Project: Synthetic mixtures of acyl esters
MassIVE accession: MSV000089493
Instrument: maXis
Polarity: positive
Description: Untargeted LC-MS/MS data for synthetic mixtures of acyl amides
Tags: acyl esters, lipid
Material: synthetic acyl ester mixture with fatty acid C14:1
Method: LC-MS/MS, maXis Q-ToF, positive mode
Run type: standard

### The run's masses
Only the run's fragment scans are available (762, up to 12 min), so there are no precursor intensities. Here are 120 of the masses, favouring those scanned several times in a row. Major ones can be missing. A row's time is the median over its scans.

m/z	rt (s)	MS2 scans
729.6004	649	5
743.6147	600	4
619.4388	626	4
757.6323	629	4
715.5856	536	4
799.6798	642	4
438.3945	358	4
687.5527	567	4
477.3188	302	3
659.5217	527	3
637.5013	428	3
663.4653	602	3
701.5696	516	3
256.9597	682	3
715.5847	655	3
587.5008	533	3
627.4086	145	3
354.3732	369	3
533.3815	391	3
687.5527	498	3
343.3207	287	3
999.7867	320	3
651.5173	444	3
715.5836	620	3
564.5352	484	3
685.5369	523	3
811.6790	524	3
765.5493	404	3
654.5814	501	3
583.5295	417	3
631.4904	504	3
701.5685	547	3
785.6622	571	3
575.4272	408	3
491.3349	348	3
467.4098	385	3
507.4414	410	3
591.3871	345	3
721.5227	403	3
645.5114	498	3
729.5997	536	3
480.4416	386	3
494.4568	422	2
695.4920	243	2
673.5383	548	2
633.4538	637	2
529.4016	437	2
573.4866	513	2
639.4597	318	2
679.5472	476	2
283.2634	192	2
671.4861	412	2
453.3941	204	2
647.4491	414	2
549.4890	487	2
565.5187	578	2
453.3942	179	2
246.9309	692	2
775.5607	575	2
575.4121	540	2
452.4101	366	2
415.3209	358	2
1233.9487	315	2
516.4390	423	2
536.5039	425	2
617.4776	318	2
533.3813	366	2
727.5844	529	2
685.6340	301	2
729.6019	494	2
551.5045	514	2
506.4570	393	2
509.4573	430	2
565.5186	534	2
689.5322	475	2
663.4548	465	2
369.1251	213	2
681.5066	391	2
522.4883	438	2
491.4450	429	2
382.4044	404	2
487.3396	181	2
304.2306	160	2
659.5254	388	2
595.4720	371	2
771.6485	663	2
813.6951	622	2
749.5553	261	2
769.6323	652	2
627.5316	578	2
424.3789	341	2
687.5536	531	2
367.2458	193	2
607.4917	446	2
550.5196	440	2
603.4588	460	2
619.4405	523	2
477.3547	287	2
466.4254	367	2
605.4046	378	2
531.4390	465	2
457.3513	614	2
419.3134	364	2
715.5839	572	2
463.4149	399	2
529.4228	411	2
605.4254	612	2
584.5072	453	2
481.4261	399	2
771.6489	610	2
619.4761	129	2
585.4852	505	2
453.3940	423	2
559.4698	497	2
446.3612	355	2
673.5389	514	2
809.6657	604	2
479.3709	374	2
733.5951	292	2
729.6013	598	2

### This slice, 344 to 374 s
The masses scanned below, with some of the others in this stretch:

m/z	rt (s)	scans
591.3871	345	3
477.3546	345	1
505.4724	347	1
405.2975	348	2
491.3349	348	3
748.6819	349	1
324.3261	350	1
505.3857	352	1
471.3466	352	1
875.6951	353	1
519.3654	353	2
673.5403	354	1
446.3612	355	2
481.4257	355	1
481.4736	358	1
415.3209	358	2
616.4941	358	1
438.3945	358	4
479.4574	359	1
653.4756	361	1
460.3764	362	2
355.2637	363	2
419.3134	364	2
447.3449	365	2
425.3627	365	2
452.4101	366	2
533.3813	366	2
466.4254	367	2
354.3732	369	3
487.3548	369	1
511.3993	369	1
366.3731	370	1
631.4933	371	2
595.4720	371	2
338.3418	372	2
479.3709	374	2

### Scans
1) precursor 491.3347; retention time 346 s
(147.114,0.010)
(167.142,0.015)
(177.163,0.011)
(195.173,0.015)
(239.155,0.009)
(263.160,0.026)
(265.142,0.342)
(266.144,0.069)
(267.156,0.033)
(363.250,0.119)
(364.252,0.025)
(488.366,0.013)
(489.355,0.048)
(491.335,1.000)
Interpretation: Composition C27H48NaO6+; not identified further. A better scan would help confirm this.

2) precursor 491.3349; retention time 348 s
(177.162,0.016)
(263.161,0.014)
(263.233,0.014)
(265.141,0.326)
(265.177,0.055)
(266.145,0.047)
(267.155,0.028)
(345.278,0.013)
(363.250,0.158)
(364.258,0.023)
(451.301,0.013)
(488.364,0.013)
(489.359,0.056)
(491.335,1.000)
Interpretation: Likely formula C27H48O6 ([M+Na]+, ion C27H48NaO6+). A better scan would help confirm this.
Annotated peaks: 491.335 C27H48NaO6+ (precursor); 363.250 C20H36NaO4+; 345.278 C23H37O2+; 265.177 C14H26NaO3+; 265.141 C13H22NaO4+; 263.233 C16H32NaO+; 263.161 C14H24NaO3+

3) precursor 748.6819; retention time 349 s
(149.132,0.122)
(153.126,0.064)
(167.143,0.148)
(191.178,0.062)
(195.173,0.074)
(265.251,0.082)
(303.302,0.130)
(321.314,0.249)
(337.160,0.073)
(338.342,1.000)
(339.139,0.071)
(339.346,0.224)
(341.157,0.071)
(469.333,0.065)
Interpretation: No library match. Formula: undetermined. Small ions: 167.143 C11H19O+, 149.132 C11H17+.

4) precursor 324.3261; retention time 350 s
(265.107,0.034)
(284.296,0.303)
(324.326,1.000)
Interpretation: Ion formula probably C21H42NO+. A better scan would help confirm this.

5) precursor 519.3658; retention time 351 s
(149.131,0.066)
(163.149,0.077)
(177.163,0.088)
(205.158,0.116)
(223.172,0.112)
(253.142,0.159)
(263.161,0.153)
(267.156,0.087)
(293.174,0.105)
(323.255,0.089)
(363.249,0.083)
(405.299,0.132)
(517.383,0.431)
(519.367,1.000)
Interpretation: Ion formula probably C29H52NaO6+. Another ion of the same compound would help confirm this.
Annotated peaks: 519.367 C29H52NaO6+ (precursor); 405.299 C25H41O4+; 363.249 C20H36NaO4+; 323.255 C18H36NaO3+; 293.174 C17H25O4+; 267.156 C13H24NaO4+; 263.161 C14H24NaO3+; 205.158 C14H21O+; 177.163 C13H21+; 163.149 C12H19+; 149.131 C11H17+

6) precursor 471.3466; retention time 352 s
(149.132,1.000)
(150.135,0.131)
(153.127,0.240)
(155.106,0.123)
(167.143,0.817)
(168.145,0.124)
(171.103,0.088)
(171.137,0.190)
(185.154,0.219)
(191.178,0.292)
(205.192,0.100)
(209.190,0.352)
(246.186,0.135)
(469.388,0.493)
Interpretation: Likely formula C30H46O4 ([M+H]+, ion C30H47O4+).
Annotated peaks: 209.190 C14H25O+; 185.154 C11H21O2+; 171.137 C10H19O2+; 167.143 C11H19O+; 155.106 C9H15O2+; 153.127 C10H17O+; 149.132 C11H17+

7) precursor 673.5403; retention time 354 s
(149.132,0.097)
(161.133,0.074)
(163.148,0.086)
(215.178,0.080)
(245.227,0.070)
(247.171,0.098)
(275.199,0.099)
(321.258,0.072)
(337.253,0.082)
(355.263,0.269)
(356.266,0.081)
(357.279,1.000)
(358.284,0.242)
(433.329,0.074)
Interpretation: Likely formula C42H72O6 ([M+H]+, ion C42H73O6+). Class: Steroids and steroid derivatives.
Annotated peaks: 433.329 C27H45O4+; 357.279 C24H37O2+; 355.263 C24H35O2+; 321.258 C24H33+; 275.199 C18H27O2+; 245.227 C18H29+; 215.178 C16H23+; 163.148 C12H19+; 161.133 C12H17+; 149.132 C11H17+

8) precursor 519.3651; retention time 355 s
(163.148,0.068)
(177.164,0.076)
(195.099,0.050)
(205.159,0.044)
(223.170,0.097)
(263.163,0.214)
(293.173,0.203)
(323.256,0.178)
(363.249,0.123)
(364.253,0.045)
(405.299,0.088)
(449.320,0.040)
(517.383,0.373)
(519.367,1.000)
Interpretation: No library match. Formula: undetermined.

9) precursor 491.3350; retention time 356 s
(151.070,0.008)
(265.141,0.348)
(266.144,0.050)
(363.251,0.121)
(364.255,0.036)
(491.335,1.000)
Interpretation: Likely formula C27H48O6 ([M+Na]+, ion C27H48NaO6+). A better scan would help confirm this.
Annotated peaks: 491.335 C27H48NaO6+ (precursor); 363.251 C22H35O4+; 265.141 C13H22NaO4+

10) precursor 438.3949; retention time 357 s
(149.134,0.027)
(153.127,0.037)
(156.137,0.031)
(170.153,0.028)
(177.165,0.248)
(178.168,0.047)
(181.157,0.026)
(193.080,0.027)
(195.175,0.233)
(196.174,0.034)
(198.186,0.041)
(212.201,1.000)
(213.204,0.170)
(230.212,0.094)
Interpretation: Ion formula probably C27H52NO3+. A better scan would help confirm this.
Annotated peaks: 212.201 C13H26NO+; 195.175 C13H23O+

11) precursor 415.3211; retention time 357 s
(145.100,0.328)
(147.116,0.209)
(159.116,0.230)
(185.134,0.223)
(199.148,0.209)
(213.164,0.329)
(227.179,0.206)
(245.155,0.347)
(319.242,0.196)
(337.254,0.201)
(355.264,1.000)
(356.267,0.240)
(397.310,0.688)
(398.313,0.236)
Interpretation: Composition C27H43O3+; not identified further. Class: Steroids and steroid derivatives.
Annotated peaks: 397.310 C27H41O2+; 319.242 C24H31+; 227.179 C17H23+; 213.164 C16H21+; 199.148 C15H19+; 159.116 C12H15+; 147.116 C11H15+; 145.100 C11H13+

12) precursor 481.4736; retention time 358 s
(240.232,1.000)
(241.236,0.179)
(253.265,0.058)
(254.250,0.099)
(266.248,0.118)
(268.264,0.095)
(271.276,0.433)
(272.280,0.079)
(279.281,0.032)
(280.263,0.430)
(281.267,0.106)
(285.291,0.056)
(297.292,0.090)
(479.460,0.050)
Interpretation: Likely formula C30H60N2O2 ([M+H]+, ion C30H61N2O2+). Class: Fatty Acyls. A better scan would help confirm this.
Structure candidates for C30H60N2O2 [M+H]+, most likely first: CCCCCCCCCCCCC(=O)NCCCCNC(=O)CCCCCCCCCCCC (in silico) 0.11; not listed 0.89
Annotated peaks: 280.263 C18H34NO+; 240.232 C15H30NO+

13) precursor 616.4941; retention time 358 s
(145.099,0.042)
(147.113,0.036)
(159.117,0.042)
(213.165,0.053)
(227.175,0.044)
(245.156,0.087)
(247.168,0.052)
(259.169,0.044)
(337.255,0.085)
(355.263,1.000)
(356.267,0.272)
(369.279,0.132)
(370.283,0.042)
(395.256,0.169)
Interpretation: Ion formula probably C38H66NO5+.
Annotated peaks: 369.279 C25H37O2+; 355.263 C24H35O2+; 259.169 C17H23O2+; 247.168 C16H23O2+; 159.117 C12H15+

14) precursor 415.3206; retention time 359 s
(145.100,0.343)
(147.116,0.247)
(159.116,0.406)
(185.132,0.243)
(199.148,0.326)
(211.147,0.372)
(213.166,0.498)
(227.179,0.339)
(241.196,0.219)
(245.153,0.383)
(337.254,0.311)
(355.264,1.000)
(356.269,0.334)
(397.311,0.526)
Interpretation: Composition C27H43O3+; not identified further.

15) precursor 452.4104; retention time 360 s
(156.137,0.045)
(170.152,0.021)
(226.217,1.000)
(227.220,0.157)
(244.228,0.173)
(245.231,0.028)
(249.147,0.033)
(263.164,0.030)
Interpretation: Composition C28H54NO3+; not identified further. A better scan would help confirm this.
Annotated peaks: 226.217 C14H28NO+; 156.137 C9H18NO+

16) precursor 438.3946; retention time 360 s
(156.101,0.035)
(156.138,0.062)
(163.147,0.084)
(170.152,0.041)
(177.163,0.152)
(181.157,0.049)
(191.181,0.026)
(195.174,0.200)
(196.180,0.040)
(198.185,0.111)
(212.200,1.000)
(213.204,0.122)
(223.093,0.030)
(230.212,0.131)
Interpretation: Composition C27H52NO3+; not identified further.
Annotated peaks: 230.212 C13H28NO2+; 212.200 C13H26NO+; 198.185 C12H24NO+; 195.174 C13H23O+; 181.157 C12H21O+; 177.163 C13H21+; 163.147 C12H19+; 156.138 C9H18NO+

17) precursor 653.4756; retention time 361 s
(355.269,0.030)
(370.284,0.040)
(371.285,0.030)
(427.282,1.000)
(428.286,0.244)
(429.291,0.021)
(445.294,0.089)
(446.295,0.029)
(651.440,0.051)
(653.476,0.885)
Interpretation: Tentatively CCCCC=CCCCCCCCCC(=O)OC1CCC2(C)C(C1)CC(O)C1C2CC(O)C2(C)C(C(C)CCC(=O)O)CCC12 or a related isomer (C39H66O6, [M+Na]+). Class: Steroids and steroid derivatives. Another ion of the same compound would help confirm this.
Annotated peaks: 653.476 C39H66NaO6+ (precursor); 445.294 C27H41O5+

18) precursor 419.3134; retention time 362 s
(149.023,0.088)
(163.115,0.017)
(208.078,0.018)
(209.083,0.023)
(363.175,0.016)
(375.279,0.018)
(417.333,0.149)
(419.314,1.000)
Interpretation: Ion formula probably C24H44NaO4+. A better scan would help confirm this.

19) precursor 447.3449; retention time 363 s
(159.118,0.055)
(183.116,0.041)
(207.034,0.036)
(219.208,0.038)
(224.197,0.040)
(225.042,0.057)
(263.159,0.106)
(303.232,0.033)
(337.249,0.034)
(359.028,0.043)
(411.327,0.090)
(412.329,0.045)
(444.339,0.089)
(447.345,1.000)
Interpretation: Ion formula probably C26H48NaO4+. Another ion of the same compound would help confirm this.

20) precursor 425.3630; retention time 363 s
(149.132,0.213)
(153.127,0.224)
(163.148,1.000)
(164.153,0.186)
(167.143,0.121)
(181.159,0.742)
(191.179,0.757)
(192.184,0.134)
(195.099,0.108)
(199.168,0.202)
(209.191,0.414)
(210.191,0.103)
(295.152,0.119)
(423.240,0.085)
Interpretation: Likely formula C26H48O4 ([M+H]+, ion C26H49O4+). A better scan would help confirm this.
Structure candidates for C26H48O4 [M+H]+, most likely first: 3-tridec-12-enoyloxytridecanoic acid, C=CCCCCCCCCCCC(=O)OC(CCCCCCCCCC)CC(=O)O 0.27; 7-[(Z)-tridec-9-enoyl]oxytridecanoic acid, CCCC=CCCCCCCCC(=O)OC(CCCCCC)CCCCCC(=O)O 0.04; not listed 0.69
Annotated peaks: 191.179 C14H23+; 181.159 C12H21O+; 167.143 C11H19O+; 163.148 C12H19+; 153.127 C10H17O+; 149.132 C11H17+

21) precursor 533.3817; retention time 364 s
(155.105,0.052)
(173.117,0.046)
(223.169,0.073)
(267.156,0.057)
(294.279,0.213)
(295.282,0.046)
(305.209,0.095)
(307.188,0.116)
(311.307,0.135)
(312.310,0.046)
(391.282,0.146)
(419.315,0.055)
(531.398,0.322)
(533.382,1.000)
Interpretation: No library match. Formula: undetermined. Small ions: 173.117 C9H17O3+.

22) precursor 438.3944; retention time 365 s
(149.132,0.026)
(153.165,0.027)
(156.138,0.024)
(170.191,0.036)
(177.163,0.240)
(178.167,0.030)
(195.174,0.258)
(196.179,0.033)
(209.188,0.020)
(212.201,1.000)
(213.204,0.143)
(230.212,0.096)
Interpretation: Composition C27H52NO3+; not identified further.
Annotated peaks: 230.212 C13H28NO2+; 212.201 C13H26NO+; 195.174 C13H23O+; 177.163 C13H21+

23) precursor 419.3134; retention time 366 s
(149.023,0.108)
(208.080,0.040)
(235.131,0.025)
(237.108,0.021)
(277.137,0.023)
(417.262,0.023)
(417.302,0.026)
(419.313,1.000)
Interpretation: Ion formula probably C24H44NaO4+.

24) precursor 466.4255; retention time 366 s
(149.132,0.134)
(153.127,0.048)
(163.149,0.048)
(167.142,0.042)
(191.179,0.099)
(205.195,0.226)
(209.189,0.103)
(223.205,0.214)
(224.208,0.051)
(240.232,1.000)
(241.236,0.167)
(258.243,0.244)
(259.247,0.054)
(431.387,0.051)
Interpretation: Composition C29H56NO3+; not identified further.
Annotated peaks: 431.387 C29H51O2+; 258.243 C15H32NO2+; 240.232 C15H30NO+; 223.205 C15H27O+; 209.189 C14H25O+; 205.195 C15H25+; 191.179 C14H23+; 167.142 C11H19O+; 163.149 C12H19+; 153.127 C10H17O+; 149.132 C11H17+

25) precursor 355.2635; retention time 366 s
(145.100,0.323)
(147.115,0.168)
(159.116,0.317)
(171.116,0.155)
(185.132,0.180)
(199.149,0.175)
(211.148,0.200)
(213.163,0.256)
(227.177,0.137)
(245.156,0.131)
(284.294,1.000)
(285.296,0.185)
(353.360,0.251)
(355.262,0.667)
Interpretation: Likely formula C24H38O4 ([M+H-2H2O]+, ion C24H35O2+).

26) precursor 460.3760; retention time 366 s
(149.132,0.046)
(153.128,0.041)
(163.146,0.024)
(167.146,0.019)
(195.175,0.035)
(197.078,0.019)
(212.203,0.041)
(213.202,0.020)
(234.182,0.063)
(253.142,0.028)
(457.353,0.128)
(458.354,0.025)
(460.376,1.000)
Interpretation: Ion formula probably C27H51NNaO3+. Another ion of the same compound would help confirm this.

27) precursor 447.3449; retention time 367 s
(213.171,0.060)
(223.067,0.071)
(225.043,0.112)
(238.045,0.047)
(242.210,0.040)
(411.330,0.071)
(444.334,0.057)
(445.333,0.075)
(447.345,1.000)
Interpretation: Appears at about the same time as scan 20, and the two masses fit one molecule, C26H48O4, as [M+H]+ there and [M+Na]+ here. So this ion is probably C26H48NaO4+.

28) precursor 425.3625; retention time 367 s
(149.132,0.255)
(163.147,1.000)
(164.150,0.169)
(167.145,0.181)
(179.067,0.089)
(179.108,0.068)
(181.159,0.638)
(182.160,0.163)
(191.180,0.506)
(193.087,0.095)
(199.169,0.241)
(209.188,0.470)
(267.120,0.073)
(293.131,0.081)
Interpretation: Likely formula C26H48O4 ([M+H]+, ion C26H49O4+). Class: Fatty Acyls. A better scan would help confirm this.
Structure candidates for C26H48O4 [M+H]+, most likely first: 3-tridec-12-enoyloxytridecanoic acid, C=CCCCCCCCCCCC(=O)OC(CCCCCCCCCC)CC(=O)O 0.27; 7-[(Z)-tridec-9-enoyl]oxytridecanoic acid, CCCC=CCCCCCCCC(=O)OC(CCCCCC)CCCCCC(=O)O 0.04; not listed 0.69
Annotated peaks: 199.169 C12H23O2+; 191.180 C14H23+; 181.159 C12H21O+; 163.147 C12H19+; 149.132 C11H17+

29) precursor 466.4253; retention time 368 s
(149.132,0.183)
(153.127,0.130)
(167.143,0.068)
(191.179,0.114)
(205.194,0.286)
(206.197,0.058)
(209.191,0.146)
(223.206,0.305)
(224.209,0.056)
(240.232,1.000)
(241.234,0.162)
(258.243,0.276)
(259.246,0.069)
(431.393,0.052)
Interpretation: Likely formula C29H55NO3 ([M+H]+, ion C29H56NO3+).
Annotated peaks: 258.243 C15H32NO2+; 240.232 C15H30NO+; 223.206 C15H27O+; 205.194 C15H25+; 191.179 C14H23+; 167.143 C11H19O+; 153.127 C10H17O+; 149.132 C11H17+

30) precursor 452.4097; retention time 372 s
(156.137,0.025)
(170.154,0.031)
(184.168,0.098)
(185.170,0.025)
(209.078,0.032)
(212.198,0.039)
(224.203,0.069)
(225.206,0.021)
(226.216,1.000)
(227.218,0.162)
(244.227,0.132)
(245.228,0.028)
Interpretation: Tentatively the lipid Cer 28:2;O2 (C28H53NO3, [M+H]+). A better scan would help confirm this.
Annotated peaks: 244.227 C14H30NO2+; 226.216 C14H28NO+

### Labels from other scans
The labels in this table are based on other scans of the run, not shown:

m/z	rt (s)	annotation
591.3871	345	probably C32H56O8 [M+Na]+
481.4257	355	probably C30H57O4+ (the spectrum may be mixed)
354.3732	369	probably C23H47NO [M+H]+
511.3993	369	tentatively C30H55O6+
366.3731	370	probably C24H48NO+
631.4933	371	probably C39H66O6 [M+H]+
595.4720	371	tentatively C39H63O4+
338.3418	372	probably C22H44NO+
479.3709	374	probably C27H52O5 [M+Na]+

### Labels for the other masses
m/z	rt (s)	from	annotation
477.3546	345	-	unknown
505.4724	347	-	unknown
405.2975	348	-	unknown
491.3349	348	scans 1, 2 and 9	probably C27H48O6 [M+Na]+
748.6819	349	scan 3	unknown
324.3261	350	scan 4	tentatively C21H42NO+
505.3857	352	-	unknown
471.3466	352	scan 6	probably C30H46O4 [M+H]+
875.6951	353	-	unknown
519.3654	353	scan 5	tentatively C29H52NaO6+
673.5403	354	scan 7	probably C42H72O6 [M+H]+
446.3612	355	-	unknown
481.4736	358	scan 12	probably C30H60N2O2 [M+H]+
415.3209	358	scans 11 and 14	C27H43O3+
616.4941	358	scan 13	tentatively C38H66NO5+
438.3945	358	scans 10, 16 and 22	tentatively C27H52NO3+
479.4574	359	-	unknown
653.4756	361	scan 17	tentatively CCCCC=CCCCCCCCCC(=O)OC1CCC2(C)C(C1)CC(O)C1C2CC(O)C2(C)C(C(C)CCC(=O)O)CCC12 or an isomer, C39H66O6 [M+Na]+
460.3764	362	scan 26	tentatively C27H51NNaO3+
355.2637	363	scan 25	probably C24H38O4 [M+H-2H2O]+
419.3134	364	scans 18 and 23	tentatively C24H44NaO4+
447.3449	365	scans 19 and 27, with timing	probably [M+Na]+ of the molecule that gives 425.3627 (C26H48O4)
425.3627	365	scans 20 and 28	probably C26H48O4 [M+H]+
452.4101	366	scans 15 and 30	tentatively Cer 28:2;O2, C28H53NO3 [M+H]+
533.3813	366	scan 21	unknown
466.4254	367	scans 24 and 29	probably C29H55NO3 [M+H]+
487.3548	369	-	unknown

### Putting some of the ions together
- At 365 s, 2 masses probably come from one molecule, C26H48O4: 425.3627 [M+H]+ and 447.3449 [M+Na]+.